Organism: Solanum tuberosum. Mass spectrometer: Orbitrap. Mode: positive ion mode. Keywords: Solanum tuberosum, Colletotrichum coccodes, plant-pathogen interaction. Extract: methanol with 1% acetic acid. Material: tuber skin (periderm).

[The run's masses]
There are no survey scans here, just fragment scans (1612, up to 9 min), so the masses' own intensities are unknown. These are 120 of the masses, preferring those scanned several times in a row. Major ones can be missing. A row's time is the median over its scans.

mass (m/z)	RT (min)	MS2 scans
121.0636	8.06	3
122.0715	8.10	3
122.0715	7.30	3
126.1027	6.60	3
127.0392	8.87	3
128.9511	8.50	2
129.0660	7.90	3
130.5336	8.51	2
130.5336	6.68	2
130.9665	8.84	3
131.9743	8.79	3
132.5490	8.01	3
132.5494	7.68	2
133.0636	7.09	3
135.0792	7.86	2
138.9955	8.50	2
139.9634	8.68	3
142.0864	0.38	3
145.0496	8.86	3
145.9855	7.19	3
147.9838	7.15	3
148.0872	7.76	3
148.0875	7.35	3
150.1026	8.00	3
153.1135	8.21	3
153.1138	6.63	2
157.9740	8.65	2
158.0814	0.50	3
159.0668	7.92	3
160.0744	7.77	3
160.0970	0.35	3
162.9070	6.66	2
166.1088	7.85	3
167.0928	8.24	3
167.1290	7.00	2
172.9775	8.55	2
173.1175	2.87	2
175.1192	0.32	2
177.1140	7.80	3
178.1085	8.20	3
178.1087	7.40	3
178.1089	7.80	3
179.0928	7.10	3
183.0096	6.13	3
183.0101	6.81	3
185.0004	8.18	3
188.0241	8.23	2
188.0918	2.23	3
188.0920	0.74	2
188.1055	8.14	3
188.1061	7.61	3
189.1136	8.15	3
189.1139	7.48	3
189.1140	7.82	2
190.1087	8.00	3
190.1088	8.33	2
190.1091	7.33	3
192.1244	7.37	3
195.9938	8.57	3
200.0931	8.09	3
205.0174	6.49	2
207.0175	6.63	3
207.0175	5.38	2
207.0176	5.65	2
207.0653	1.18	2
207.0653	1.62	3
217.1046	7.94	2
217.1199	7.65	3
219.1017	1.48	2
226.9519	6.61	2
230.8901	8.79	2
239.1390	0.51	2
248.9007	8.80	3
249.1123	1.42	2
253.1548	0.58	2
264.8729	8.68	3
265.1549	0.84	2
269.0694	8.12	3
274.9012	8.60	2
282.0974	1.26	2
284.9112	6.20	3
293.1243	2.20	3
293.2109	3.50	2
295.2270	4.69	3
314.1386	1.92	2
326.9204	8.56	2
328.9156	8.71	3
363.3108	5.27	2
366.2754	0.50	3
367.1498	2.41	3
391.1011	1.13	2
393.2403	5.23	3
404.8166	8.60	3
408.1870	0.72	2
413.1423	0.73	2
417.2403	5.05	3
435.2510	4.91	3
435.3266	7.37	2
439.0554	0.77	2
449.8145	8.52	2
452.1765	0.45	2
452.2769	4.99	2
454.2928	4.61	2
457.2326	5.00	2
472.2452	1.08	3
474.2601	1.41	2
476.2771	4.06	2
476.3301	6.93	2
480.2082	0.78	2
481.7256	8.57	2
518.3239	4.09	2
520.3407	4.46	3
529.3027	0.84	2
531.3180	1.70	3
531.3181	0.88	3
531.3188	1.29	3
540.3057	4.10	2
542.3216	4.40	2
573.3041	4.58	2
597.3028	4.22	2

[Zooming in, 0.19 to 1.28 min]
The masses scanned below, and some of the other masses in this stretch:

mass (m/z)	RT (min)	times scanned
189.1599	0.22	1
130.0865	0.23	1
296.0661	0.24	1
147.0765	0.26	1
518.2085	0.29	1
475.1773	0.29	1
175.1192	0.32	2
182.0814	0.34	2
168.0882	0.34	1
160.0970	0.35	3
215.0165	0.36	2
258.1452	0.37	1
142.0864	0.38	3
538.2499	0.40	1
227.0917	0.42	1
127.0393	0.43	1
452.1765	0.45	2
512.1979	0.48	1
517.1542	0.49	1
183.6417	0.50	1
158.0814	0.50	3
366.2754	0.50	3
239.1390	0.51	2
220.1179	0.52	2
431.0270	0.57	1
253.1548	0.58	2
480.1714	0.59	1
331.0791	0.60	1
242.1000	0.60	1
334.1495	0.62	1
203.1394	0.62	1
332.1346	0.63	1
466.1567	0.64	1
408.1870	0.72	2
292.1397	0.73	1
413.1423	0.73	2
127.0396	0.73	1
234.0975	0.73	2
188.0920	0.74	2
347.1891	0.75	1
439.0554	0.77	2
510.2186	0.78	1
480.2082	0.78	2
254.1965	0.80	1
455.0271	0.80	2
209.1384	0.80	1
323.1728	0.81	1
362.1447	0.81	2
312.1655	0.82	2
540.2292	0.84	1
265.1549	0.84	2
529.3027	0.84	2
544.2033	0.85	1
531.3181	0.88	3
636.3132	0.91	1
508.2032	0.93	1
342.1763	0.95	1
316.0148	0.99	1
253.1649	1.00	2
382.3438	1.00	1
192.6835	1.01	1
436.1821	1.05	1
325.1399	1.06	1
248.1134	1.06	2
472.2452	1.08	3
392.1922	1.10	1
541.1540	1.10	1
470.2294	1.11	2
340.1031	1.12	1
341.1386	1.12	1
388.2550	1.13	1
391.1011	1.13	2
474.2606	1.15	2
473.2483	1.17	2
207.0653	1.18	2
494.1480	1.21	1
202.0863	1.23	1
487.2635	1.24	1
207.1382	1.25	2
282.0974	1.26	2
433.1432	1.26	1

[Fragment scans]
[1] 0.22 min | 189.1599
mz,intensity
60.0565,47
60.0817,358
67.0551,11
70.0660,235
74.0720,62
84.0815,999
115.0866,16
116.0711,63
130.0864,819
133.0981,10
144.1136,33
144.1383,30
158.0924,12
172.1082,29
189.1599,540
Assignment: Composition C9H21N2O2+; not identified further.
Peak assignments:
m/z 189.1599 precursor
m/z 130.0864 C6H12NO2+
m/z 116.0711 C5H10NO2+
m/z 84.0815 C5H10N+
m/z 70.0660 C4H8N+
m/z 60.0817 C3H10N+

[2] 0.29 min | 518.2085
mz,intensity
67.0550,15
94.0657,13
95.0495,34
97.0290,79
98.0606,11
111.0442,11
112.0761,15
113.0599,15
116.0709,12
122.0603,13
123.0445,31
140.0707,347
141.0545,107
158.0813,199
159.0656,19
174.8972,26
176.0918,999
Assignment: Composition C19H36NO15+; not identified further. Likely class: Organooxygen compounds.
Peak assignments:
m/z 176.0918 C7H14NO4+
m/z 158.0813 C7H12NO3+
m/z 141.0545 C7H9O3+
m/z 140.0707 C7H10NO2+
m/z 97.0290 C5H5O2+

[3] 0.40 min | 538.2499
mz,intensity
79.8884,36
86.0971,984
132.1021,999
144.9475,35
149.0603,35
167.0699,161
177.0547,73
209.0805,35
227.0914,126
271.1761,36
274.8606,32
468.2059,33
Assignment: Ion formula probably C23H40NO13+.
Peak assignments:
m/z 227.0914 C11H15O5+
m/z 177.0547 C10H9O3+
m/z 167.0699 C9H11O3+
m/z 132.1021 C6H14NO2+
m/z 86.0971 C5H12N+

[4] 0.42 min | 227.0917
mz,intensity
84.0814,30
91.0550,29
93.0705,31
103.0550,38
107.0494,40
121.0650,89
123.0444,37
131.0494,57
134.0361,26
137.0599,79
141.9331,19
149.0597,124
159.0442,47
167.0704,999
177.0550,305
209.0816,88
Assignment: Composition C11H15O5+; not identified further.
Peak assignments:
m/z 209.0816 C11H13O4+
m/z 177.0550 C10H9O3+
m/z 167.0704 C9H11O3+
m/z 159.0442 C10H7O2+
m/z 149.0597 C9H9O2+
m/z 137.0599 C8H9O2+
m/z 131.0494 C9H7O+
m/z 121.0650 C8H9O+

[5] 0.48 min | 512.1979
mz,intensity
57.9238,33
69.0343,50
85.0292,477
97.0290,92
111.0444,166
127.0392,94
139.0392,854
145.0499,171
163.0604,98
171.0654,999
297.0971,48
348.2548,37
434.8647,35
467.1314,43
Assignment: Likely formula C20H30O14 ([M+NH4]+, ion C20H34NO14+). Likely class: Organooxygen compounds.
Peak assignments:
m/z 171.0654 C8H11O4+
m/z 163.0604 C6H11O5+
m/z 145.0499 C6H9O4+
m/z 139.0392 C7H7O3+
m/z 127.0392 C6H7O3+
m/z 111.0444 C6H7O2+
m/z 97.0290 C5H5O2+
m/z 85.0292 C4H5O2+
m/z 69.0343 C4H5O+

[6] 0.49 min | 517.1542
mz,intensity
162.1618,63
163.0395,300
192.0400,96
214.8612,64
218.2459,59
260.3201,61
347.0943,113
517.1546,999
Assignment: Comes out with scan 5, and the two masses fit one molecule, C20H30O14, as [M+NH4]+ there and [M+Na]+ here. The ion is then C20H30NaO14+.
Peak assignments:
m/z 517.1546 precursor
m/z 192.0400 C8H9NaO4+•
m/z 163.0395 C9H7O3+

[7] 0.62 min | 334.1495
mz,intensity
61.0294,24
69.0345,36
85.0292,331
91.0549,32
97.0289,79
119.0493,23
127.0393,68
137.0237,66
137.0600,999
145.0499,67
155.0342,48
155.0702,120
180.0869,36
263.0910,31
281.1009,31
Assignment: C14H20O8, seen as [M+NH4]+. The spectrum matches 2-Hydroxy-4-(2-hydroxyethyl)phenyl-beta-D-glucopyranoside, OCCc1ccc(OC2OC(CO)C(O)C(O)C2O)c(O)c1 (MSI level 2). Regioisomers cannot be ruled out by MS2.
Peak assignments:
m/z 180.0869 C6H14NO5+
m/z 155.0702 C8H11O3+
m/z 145.0499 C6H9O4+
m/z 137.0600 C8H9O2+
m/z 127.0393 C6H7O3+
m/z 85.0292 C4H5O2+

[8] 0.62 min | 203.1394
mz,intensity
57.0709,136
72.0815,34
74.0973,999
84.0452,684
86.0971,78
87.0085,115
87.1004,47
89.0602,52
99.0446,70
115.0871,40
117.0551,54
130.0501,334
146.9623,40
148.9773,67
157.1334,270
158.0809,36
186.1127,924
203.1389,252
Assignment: Likely formula C9H18N2O3 ([M+H]+, ion C9H19N2O3+).
Candidates for C9H18N2O3 [M+H]+, with the chance of each:
2-amino-5-(butylamino)-5-oxopentanoic acid, CCCCNC(=O)CCC(N)C(=O)O (5%)
2-amino-5-(2-methylpropylamino)-5-oxopentanoic acid, CC(C)CNC(=O)CCC(N)C(=O)O (in silico) (5%)
something else (90%)
Peak assignments:
m/z 203.1389 precursor
m/z 186.1127 C9H16NO3+
m/z 157.1334 C8H17N2O+
m/z 130.0501 C5H8NO3+
m/z 117.0551 C5H9O3+
m/z 115.0871 C5H11N2O+
m/z 99.0446 C5H7O2+
m/z 89.0602 C4H9O2+
m/z 87.0085 C3H3O3+
m/z 86.0971 C5H12N+
m/z 84.0452 C4H6NO+
m/z 74.0973 C4H12N+
m/z 57.0709 C4H9+

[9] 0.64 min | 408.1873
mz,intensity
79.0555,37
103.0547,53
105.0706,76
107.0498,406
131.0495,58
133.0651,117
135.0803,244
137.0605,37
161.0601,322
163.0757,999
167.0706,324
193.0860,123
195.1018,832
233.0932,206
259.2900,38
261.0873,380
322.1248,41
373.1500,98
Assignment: Likely formula C17H26O10 ([M+NH4]+, ion C17H30NO10+). This scan alone may not settle the call.
Candidates for C17H26O10 [M+NH4]+, with the chance of each:
COc1cc(CC(O)CO)cc(OC)c1OC1OC(CO)C(O)C(O)C1O (47%)
Todatriol glucoside, COc1cc(CC(O)COC2OC(CO)C(O)C(O)C2O)cc(O)c1OC (9%)
COc1cc(CC(O)COC2OC(CO)C(O)C(O)C2O)cc(OC)c1O (6%)
something else (38%)
Peak assignments:
m/z 373.1500 C17H25O9+
m/z 195.1018 C11H15O3+
m/z 193.0860 C11H13O3+
m/z 167.0706 C9H11O3+
m/z 163.0757 C10H11O2+
m/z 161.0601 C10H9O2+
m/z 135.0803 C9H11O+
m/z 133.0651 C9H9O+
m/z 131.0495 C9H7O+
m/z 107.0498 C7H7O+
m/z 105.0706 C8H9+
m/z 103.0547 C8H7+

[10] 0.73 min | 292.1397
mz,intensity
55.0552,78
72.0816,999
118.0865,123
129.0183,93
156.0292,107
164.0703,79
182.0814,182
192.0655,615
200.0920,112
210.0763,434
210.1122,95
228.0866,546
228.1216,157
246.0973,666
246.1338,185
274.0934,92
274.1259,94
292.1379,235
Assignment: Likely formula C12H21NO7 ([M+H]+, ion C12H22NO7+).
Candidates for C12H21NO7 [M+H]+, with the chance of each:
CC(C)C(NC(=O)C1(O)CC(O)C(O)C(O)C1)C(=O)O (in silico) (20%)
something else (80%)
Peak assignments:
m/z 292.1379 precursor
m/z 246.1338 C11H20NO5+
m/z 246.0973 C10H16NO6+
m/z 228.0866 C10H14NO5+
m/z 210.1122 C11H16NO3+
m/z 210.0763 C10H12NO4+
m/z 200.0920 C9H14NO4+
m/z 192.0655 C10H10NO3+
m/z 182.0814 C9H12NO3+
m/z 164.0703 C9H10NO2+
m/z 156.0292 C6H6NO4+
m/z 129.0183 C5H5O4+
m/z 118.0865 C5H12NO2+
m/z 72.0816 C4H10N+
m/z 55.0552 C4H7+

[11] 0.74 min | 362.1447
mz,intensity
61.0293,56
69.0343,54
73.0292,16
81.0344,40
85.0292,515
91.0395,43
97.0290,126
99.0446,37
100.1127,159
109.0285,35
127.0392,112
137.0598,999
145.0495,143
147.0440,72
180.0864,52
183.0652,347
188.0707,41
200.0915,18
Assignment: Composition C15H24NO9+; not identified further.
Peak assignments:
m/z 188.0707 C11H10NO2+
m/z 183.0652 C9H11O4+
m/z 180.0864 C6H14NO5+
m/z 147.0440 C9H7O2+
m/z 145.0495 C6H9O4+
m/z 137.0598 C8H9O2+
m/z 127.0392 C6H7O3+
m/z 97.0290 C5H5O2+
m/z 91.0395 C3H7O3+
m/z 85.0292 C4H5O2+
m/z 81.0344 C5H5O+
m/z 69.0343 C4H5O+
m/z 61.0293 C2H5O2+

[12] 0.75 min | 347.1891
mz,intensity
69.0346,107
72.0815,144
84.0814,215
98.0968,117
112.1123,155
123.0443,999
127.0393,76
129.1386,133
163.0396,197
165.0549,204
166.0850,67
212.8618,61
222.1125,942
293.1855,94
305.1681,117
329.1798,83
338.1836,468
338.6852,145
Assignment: Low-mass fragments fit 129.1386 C7H17N2+, 127.0393 C6H7O3+, 123.0443 C7H7O2+, 112.1123 C7H14N+, 98.0968 C6H12N+, 84.0814 C5H10N+, 72.0815 C4H10N+. Possible markers: 84.0814 (lysine or pipecolate immonium).

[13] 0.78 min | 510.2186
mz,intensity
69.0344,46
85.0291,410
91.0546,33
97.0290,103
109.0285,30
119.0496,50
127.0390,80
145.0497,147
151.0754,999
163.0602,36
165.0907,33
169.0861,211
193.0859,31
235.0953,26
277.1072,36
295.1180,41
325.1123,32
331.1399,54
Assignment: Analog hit: jasminoside R | CC1=C(C(=O)OC2OC(COC3OC(CO)C(O)C(O)C3O)C(O)C(O)C2O)C(C)(C)CC=C1 | [M+NH4]+ | delta +1.9793 | +O -CH2. That gives C21H32O13 ([M+NH4]+). The link is tentative.
Peak assignments:
m/z 331.1399 C15H23O8+
m/z 169.0861 C9H13O3+
m/z 163.0602 C6H11O5+
m/z 151.0754 C9H11O2+
m/z 145.0497 C6H9O4+
m/z 127.0390 C6H7O3+
m/z 109.0285 C6H5O2+
m/z 97.0290 C5H5O2+
m/z 91.0546 C7H7+
m/z 85.0291 C4H5O2+
m/z 69.0344 C4H5O+

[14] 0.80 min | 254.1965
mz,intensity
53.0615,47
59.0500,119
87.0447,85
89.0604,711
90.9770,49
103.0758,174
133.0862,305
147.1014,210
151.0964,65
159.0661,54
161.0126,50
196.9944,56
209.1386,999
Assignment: Likely formula C11H24O5 ([M+NH4]+, ion C11H28NO5+).
Candidates for C11H24O5 [M+NH4]+, with the chance of each:
1-[2-[2-(2-ethoxyethoxy)ethoxy]ethoxy]-2-methoxyethane, CCOCCOCCOCCOCCOC (21%)
something else (79%)
Peak assignments:
m/z 209.1386 C9H21O5+
m/z 151.0964 C6H15O4+
m/z 133.0862 C6H13O3+
m/z 103.0758 C5H11O2+
m/z 89.0604 C4H9O2+
m/z 87.0447 C4H7O2+
m/z 59.0500 C3H7O+

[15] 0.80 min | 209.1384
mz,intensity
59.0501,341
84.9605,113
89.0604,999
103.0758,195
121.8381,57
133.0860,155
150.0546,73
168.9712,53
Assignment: Likely formula C9H20O5 ([M+H]+, ion C9H21O5+).
Candidates for C9H20O5 [M+H]+, with the chance of each:
2-[2-[2-(2-hydroxyethoxy)ethoxy]ethoxy]propan-1-ol, CC(CO)OCCOCCOCCO (in silico) (16%)
COCCOCCOCCOCCO (6%)
something else (78%)
Peak assignments:
m/z 133.0860 C6H13O3+
m/z 103.0758 C5H11O2+
m/z 89.0604 C4H9O2+
m/z 59.0501 C3H7O+

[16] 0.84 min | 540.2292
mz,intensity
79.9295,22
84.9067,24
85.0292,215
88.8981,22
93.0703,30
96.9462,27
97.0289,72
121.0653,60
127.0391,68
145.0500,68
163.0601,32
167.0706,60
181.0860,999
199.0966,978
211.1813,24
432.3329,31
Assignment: Likely formula C22H34O14 ([M+NH4]+, ion C22H38NO14+). Likely class: Prenol lipids.
Candidates for C22H34O14 [M+NH4]+, with the chance of each:
CC1CCC2C(C(=O)OC3OC(CO)C(O)C(O)C3O)=COC(OC3OC(CO)C(O)C(O)C3O)C12 (16%)
CC1CCC2C(C(=O)O)=COC(OC3OC(COC4OC(CO)C(O)C(O)C4O)C(O)C(O)C3O)C12 (11%)
something else (73%)
Peak assignments:
m/z 199.0966 C10H15O4+
m/z 181.0860 C10H13O3+
m/z 167.0706 C9H11O3+
m/z 145.0500 C6H9O4+
m/z 127.0391 C6H7O3+
m/z 121.0653 C8H9O+
m/z 97.0289 C5H5O2+
m/z 85.0292 C4H5O2+

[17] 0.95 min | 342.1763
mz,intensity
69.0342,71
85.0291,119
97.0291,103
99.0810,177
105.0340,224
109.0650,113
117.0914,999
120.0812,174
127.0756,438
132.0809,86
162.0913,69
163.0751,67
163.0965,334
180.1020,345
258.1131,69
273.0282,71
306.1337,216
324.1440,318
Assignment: Composition C13H28NO9+; not identified further. This scan alone may not settle the call.
Peak assignments:
m/z 180.1020 C10H14NO2+
m/z 163.0965 C7H15O4+
m/z 163.0751 C10H11O2+
m/z 162.0913 C10H12NO+
m/z 127.0756 C7H11O2+
m/z 117.0914 C6H13O2+
m/z 109.0650 C7H9O+
m/z 105.0340 C7H5O+
m/z 99.0810 C6H11O+
m/z 97.0291 C5H5O2+
m/z 85.0291 C4H5O2+
m/z 69.0342 C4H5O+

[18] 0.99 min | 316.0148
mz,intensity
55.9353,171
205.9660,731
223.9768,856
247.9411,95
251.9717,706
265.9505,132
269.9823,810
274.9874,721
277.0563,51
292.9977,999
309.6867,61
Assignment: Likely inorganic or metal-containing ion.

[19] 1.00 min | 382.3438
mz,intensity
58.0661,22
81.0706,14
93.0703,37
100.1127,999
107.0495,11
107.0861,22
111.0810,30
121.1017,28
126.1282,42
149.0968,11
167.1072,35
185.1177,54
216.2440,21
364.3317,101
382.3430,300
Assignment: Likely formula C22H43N3O2 ([M+H]+, ion C22H44N3O2+).
Peak assignments:
m/z 382.3430 precursor
m/z 126.1282 C8H16N+
m/z 100.1127 C6H14N+

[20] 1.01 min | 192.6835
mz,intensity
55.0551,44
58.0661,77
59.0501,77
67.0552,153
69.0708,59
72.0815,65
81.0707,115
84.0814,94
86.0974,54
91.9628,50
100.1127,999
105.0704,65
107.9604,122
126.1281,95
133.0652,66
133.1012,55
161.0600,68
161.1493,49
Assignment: Unassigned.

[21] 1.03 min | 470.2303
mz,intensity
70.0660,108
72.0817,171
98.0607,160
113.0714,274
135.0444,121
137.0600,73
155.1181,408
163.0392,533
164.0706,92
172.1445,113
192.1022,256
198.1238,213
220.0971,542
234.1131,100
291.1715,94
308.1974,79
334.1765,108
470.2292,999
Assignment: [M+H]+ of C25H31N3O6; a weak lead is Di-caffeoyl-spermidine, O=C(C=Cc1ccc(O)c(O)c1)NCCCCNCCCNC(=O)C=Cc1ccc(O)c(O)c1 or something close to it.
Candidates for C25H31N3O6 [M+H]+, with the chance of each:
Di-caffeoyl-spermidine, O=C(C=Cc1ccc(O)c(O)c1)NCCCCNCCCNC(=O)C=Cc1ccc(O)c(O)c1 (22%)
NCCCN(CCCCNC(=O)C=Cc1ccc(O)c(O)c1)C(=O)C=Cc1ccc(O)c(O)c1 (7%)
NCCCCNCCCN(C(=O)C=Cc1ccc(O)c(O)c1)C(=O)C=Cc1ccc(O)c(O)c1 (3%)
something else (68%)
Peak assignments:
m/z 470.2292 precursor
m/z 334.1765 C17H24N3O4+
m/z 308.1974 C16H26N3O3+
m/z 291.1715 C16H23N2O3+
m/z 234.1131 C13H16NO3+
m/z 220.0971 C12H14NO3+
m/z 198.1238 C9H16N3O2+
m/z 192.1022 C11H14NO2+
m/z 172.1445 C8H18N3O+
m/z 164.0706 C9H10NO2+
m/z 163.0392 C9H7O3+
m/z 155.1181 C8H15N2O+
m/z 137.0600 C8H9O2+
m/z 135.0444 C8H7O2+
m/z 113.0714 C5H9N2O+
m/z 98.0607 C5H8NO+
m/z 72.0817 C4H10N+
m/z 70.0660 C4H8N+

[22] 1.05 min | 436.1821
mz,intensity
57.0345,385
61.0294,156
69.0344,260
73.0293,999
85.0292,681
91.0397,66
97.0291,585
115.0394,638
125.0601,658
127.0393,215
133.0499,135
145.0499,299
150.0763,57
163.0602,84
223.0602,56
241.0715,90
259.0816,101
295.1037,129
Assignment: [M+NH4]+ of C18H26O11; a weak lead is guaiacol-GX, COc1ccccc1OC1OC(COC2OCC(O)C(O)C2O)C(O)C(O)C1O or something close to it. Likely class: Organooxygen compounds.
Candidates for C18H26O11 [M+NH4]+, with the chance of each:
guaiacol-GX, COc1ccccc1OC1OC(COC2OCC(O)C(O)C2O)C(O)C(O)C1O (26%)
something else (74%)
Peak assignments:
m/z 295.1037 C11H19O9+
m/z 259.0816 C11H15O7+
m/z 241.0715 C11H13O6+
m/z 223.0602 C11H11O5+
m/z 163.0602 C6H11O5+
m/z 150.0763 C5H12NO4+
m/z 145.0499 C6H9O4+
m/z 133.0499 C5H9O4+
m/z 127.0393 C6H7O3+
m/z 125.0601 C7H9O2+
m/z 115.0394 C5H7O3+
m/z 97.0291 C5H5O2+
m/z 91.0397 C3H7O3+
m/z 85.0292 C4H5O2+
m/z 73.0293 C3H5O2+
m/z 69.0344 C4H5O+
m/z 61.0294 C2H5O2+
m/z 57.0345 C3H5O+

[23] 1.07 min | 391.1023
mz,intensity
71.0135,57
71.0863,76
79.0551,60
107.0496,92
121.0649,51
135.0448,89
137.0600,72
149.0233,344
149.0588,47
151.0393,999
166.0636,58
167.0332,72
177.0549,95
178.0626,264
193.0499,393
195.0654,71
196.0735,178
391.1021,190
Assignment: Ion formula probably C19H19O9+.
Peak assignments:
m/z 391.1021 precursor
m/z 196.0735 C10H12O4+•
m/z 195.0654 C10H11O4+
m/z 193.0499 C10H9O4+
m/z 178.0626 C10H10O3+•
m/z 177.0549 C10H9O3+
m/z 151.0393 C8H7O3+
m/z 149.0233 C8H5O3+
m/z 137.0600 C8H9O2+
m/z 135.0448 C8H7O2+
m/z 121.0649 C8H9O+
m/z 107.0496 C7H7O+
m/z 79.0551 C6H7+
m/z 71.0863 C5H11+
m/z 71.0135 C3H3O2+

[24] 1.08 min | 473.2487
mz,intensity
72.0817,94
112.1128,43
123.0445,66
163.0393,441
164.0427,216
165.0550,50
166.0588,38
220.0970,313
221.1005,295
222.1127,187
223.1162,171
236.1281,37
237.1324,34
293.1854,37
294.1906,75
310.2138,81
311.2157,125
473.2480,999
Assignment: Tentatively O=C(C=Cc1ccc(O)c(O)c1)NCCCCNCCCNC(=O)CCc1ccc(O)c(O)c1 (C25H33N3O6, [M+H]+). What was isolated is the M+1 isotope of that ion.

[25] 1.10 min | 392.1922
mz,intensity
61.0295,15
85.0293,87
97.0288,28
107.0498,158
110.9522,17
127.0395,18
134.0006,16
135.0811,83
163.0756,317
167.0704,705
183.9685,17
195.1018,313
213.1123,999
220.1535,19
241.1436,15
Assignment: [M+NH4]+ of C17H26O9; a weak lead is Dihydrosyringin, COc1cc(CCCO)cc(OC)c1OC1OC(CO)C(O)C(O)C1O or something close to it. Likely class: Organooxygen compounds.
Peak assignments:
m/z 213.1123 C11H17O4+
m/z 195.1018 C11H15O3+
m/z 167.0704 C9H11O3+
m/z 163.0756 C10H11O2+
m/z 135.0811 C9H11O+
m/z 107.0498 C7H7O+
m/z 85.0293 C4H5O2+

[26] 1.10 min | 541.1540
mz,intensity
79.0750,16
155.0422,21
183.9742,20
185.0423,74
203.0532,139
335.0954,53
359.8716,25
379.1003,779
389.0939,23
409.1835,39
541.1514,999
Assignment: Likely formula C22H30O14 ([M+Na]+, ion C22H30NaO14+). Likely class: Cinnamic acids and derivatives.
Candidates for C22H30O14 [M+Na]+, with the chance of each:
Arillatose B, COc1cc(C=CC(=O)OCC2OC(OC3(CO)OC(CO)C(O)C3O)C(O)C(O)C2O)ccc1O (17%)
COc1cc(C=CC(=O)OCC2OC(CO)(OC3OC(CO)C(O)C(O)C3O)C(O)C2O)ccc1O (6%)
Sibiricose A5, COc1cc(C=CC(=O)OC2C(O)C(CO)OC2(CO)OC2OC(CO)C(O)C(O)C2O)ccc1O (5%)
something else (72%)
Peak assignments:
m/z 541.1514 precursor
m/z 409.1835 C19H30NaO8+
m/z 379.1003 C16H20NaO9+
m/z 335.0954 C11H20NaO10+
m/z 203.0532 C6H12NaO6+
m/z 185.0423 C6H10NaO5+

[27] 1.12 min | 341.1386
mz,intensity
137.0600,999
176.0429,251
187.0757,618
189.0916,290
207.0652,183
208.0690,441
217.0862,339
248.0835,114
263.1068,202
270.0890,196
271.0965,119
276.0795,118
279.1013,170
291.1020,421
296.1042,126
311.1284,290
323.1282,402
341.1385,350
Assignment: Tentatively pinoresinol, COc1cc(C2OCC3C(c4ccc(O)c(OC)c4)OCC23)ccc1O (C20H22O6, [M+H-H2O]+).
Candidates for C20H22O6 [M+H-H2O]+, with the chance of each:
pinoresinol, COc1cc(C2OCC3C(c4ccc(O)c(OC)c4)OCC23)ccc1O (70%)
COc1cc(C2c3cc(O)c(OC)cc3CC3C(O)OCC23)ccc1O (8%)
COc1cc(C2c3cc(O)c(OC)cc3C(O)C3COCC23)ccc1O (7%)
something else (15%)
Peak assignments:
m/z 341.1385 precursor
m/z 323.1282 C20H19O4+
m/z 311.1284 C19H19O4+
m/z 296.1042 C18H16O4+•
m/z 291.1020 C19H15O3+
m/z 279.1013 C18H15O3+
m/z 276.0795 C18H12O3+•
m/z 271.0965 C16H15O4+
m/z 270.0890 C16H14O4+•
m/z 263.1068 C18H15O2+
m/z 248.0835 C17H12O2+•
m/z 217.0862 C13H13O3+
m/z 207.0652 C11H11O4+
m/z 189.0916 C12H13O2+
m/z 187.0757 C12H11O2+
m/z 137.0600 C8H9O2+

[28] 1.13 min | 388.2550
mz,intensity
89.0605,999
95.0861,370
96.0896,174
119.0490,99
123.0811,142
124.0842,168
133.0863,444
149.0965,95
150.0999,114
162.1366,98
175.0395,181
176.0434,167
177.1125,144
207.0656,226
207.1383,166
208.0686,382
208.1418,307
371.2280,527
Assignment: [M+NH4]+ of C16H34O9, probably Octaethylene glycol, OCCOCCOCCOCCOCCOCCOCCOCCO.
Candidates for C16H34O9 [M+NH4]+, with the chance of each:
Octaethylene glycol, OCCOCCOCCOCCOCCOCCOCCOCCO (85%)
something else (15%)
Peak assignments:
m/z 371.2280 C16H35O9+
m/z 207.1383 C13H19O2+
m/z 177.1125 C8H17O4+
m/z 149.0965 C10H13O+
m/z 133.0863 C6H13O3+
m/z 123.0811 C8H11O+
m/z 119.0490 C8H7O+
m/z 95.0861 C7H11+
m/z 89.0605 C4H9O2+

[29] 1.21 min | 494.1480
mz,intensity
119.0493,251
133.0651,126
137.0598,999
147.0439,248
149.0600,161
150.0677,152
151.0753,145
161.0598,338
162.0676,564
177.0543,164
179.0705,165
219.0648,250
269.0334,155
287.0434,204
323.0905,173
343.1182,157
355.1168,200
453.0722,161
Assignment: Ion formula probably C23H28NO9S+.
Peak assignments:
m/z 343.1182 C19H19O6+
m/z 287.0434 C8H15O9S+
m/z 269.0334 C8H13O8S+
m/z 219.0648 C12H11O4+
m/z 179.0705 C10H11O3+
m/z 177.0543 C10H9O3+
m/z 162.0676 C10H10O2+•
m/z 161.0598 C10H9O2+
m/z 151.0753 C9H11O2+
m/z 150.0677 C9H10O2+•
m/z 149.0600 C9H9O2+
m/z 147.0439 C9H7O2+
m/z 137.0598 C8H9O2+
m/z 133.0651 C9H9O+
m/z 119.0493 C8H7O+

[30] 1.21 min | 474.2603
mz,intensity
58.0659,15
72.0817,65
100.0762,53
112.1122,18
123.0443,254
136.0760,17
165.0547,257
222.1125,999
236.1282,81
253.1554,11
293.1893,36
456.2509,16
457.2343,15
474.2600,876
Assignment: [M+H]+ of C25H35N3O6, probably Di-dihydrocaffeoyl spermidine, O=C(CCc1ccc(O)c(O)c1)NCCCCNCCCNC(=O)CCc1ccc(O)c(O)c1. Likely class: Phenols.
Candidates for C25H35N3O6 [M+H]+, with the chance of each:
Di-dihydrocaffeoyl spermidine, O=C(CCc1ccc(O)c(O)c1)NCCCCNCCCNC(=O)CCc1ccc(O)c(O)c1 (82%)
NCCCCN(CCCNC(=O)CCc1ccc(O)c(O)c1)C(=O)CCc1ccc(O)c(O)c1 (6%)
NCCCNCCCCN(C(=O)CCc1ccc(O)c(O)c1)C(=O)CCc1ccc(O)c(O)c1 (3%)
NCCCN(CCCCNC(=O)CCc1ccc(O)c(O)c1)C(=O)CCc1ccc(O)c(O)c1 (3%)
something else (6%)
Peak assignments:
m/z 474.2600 precursor
m/z 236.1282 C13H18NO3+
m/z 222.1125 C12H16NO3+
m/z 165.0547 C9H9O3+
m/z 123.0443 C7H7O2+
m/z 100.0762 C5H10NO+
m/z 72.0817 C4H10N+

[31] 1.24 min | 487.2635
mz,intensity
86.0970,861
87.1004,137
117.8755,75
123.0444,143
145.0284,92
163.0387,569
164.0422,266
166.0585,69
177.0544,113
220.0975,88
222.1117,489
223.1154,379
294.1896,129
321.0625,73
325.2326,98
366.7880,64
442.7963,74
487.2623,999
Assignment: Low-mass fragments fit 123.0444 C7H7O2+, 86.0970 C5H12N+. Possible markers: 86.0970 (leucine or isoleucine immonium).

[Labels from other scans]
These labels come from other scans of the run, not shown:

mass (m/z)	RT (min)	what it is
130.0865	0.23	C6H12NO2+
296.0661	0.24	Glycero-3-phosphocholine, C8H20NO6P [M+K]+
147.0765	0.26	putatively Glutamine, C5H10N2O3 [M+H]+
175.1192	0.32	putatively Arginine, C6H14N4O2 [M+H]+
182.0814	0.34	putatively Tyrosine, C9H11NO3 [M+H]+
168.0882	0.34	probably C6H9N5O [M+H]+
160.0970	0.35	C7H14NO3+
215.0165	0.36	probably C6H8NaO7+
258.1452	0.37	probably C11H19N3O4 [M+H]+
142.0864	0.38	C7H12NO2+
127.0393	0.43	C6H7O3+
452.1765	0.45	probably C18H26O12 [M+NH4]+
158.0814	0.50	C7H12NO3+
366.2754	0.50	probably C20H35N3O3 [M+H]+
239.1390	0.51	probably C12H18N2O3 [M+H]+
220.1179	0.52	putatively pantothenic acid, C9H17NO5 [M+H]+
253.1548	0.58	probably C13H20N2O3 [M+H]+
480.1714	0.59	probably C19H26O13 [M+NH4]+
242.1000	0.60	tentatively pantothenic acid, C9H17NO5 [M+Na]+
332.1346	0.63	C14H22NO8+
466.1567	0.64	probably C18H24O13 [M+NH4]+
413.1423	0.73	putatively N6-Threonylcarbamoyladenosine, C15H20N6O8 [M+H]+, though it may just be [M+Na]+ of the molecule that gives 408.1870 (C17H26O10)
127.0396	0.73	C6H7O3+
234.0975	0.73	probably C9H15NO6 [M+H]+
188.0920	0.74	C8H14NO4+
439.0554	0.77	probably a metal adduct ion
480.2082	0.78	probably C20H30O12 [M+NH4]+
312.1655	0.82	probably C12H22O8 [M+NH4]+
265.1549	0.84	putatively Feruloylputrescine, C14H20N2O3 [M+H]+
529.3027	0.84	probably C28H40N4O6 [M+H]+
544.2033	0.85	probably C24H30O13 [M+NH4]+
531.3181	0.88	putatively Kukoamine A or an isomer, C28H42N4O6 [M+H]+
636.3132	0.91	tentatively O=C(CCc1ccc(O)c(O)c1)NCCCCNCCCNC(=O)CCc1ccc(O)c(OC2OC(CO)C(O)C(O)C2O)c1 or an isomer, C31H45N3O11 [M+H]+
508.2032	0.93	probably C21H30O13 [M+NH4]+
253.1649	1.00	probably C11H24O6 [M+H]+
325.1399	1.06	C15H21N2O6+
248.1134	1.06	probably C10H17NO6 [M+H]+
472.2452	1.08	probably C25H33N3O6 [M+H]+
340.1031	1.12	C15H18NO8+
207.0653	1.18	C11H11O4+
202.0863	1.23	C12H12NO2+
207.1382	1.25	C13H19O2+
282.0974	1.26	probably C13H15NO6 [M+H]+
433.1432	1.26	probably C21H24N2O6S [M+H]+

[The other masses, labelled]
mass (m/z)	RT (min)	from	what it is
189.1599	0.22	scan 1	C9H21N2O2+
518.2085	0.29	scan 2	C19H36NO15+
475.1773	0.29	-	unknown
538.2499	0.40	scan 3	tentatively C23H40NO13+
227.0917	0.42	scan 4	C11H15O5+
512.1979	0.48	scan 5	probably C20H30O14 [M+NH4]+
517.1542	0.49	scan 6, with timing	probably [M+Na]+ of the molecule that gives 512.1979 (C20H30O14)
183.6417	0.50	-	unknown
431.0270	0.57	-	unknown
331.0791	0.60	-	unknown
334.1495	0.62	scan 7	putatively 2-Hydroxy-4-(2-hydroxyethyl)phenyl-beta-D-glucopyranoside or an isomer, C14H20O8 [M+NH4]+
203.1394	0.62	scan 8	probably C9H18N2O3 [M+H]+
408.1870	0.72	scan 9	probably C17H26O10 [M+NH4]+
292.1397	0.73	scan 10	probably C12H21NO7 [M+H]+
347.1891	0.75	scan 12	unknown
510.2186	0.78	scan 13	probably C21H32O13 [M+NH4]+
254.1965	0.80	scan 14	probably C11H24O5 [M+NH4]+
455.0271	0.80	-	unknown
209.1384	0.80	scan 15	probably C9H20O5 [M+H]+
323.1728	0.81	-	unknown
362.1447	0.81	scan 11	C15H24NO9+
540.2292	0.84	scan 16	probably C22H34O14 [M+NH4]+
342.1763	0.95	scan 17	probably C13H28NO9+
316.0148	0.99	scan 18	probably an inorganic or metal-containing ion
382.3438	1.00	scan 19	probably C22H43N3O2 [M+H]+
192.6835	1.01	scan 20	unknown
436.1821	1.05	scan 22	tentatively guaiacol-GX or an isomer, C18H26O11 [M+NH4]+
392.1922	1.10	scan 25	tentatively Dihydrosyringin or an isomer, C17H26O9 [M+NH4]+
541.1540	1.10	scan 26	probably C22H30O14 [M+Na]+
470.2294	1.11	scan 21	tentatively Di-caffeoyl-spermidine or an isomer, C25H31N3O6 [M+H]+
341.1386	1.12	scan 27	tentatively pinoresinol, C20H22O6 [M+H-H2O]+
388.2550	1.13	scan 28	likely Octaethylene glycol, C16H34O9 [M+NH4]+, usually a lab contaminant
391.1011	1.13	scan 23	tentatively C19H19O9+
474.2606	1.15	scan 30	likely Di-dihydrocaffeoyl spermidine, C25H35N3O6 [M+H]+
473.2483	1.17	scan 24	perhaps an isotope peak of C25H34N3O6+
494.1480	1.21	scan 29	tentatively C23H28NO9S+
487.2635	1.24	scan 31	unknown

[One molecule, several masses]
- At 0.48 min, 2 masses probably come from one molecule, C20H30O14: 512.1979 [M+NH4]+ and 517.1542 [M+Na]+.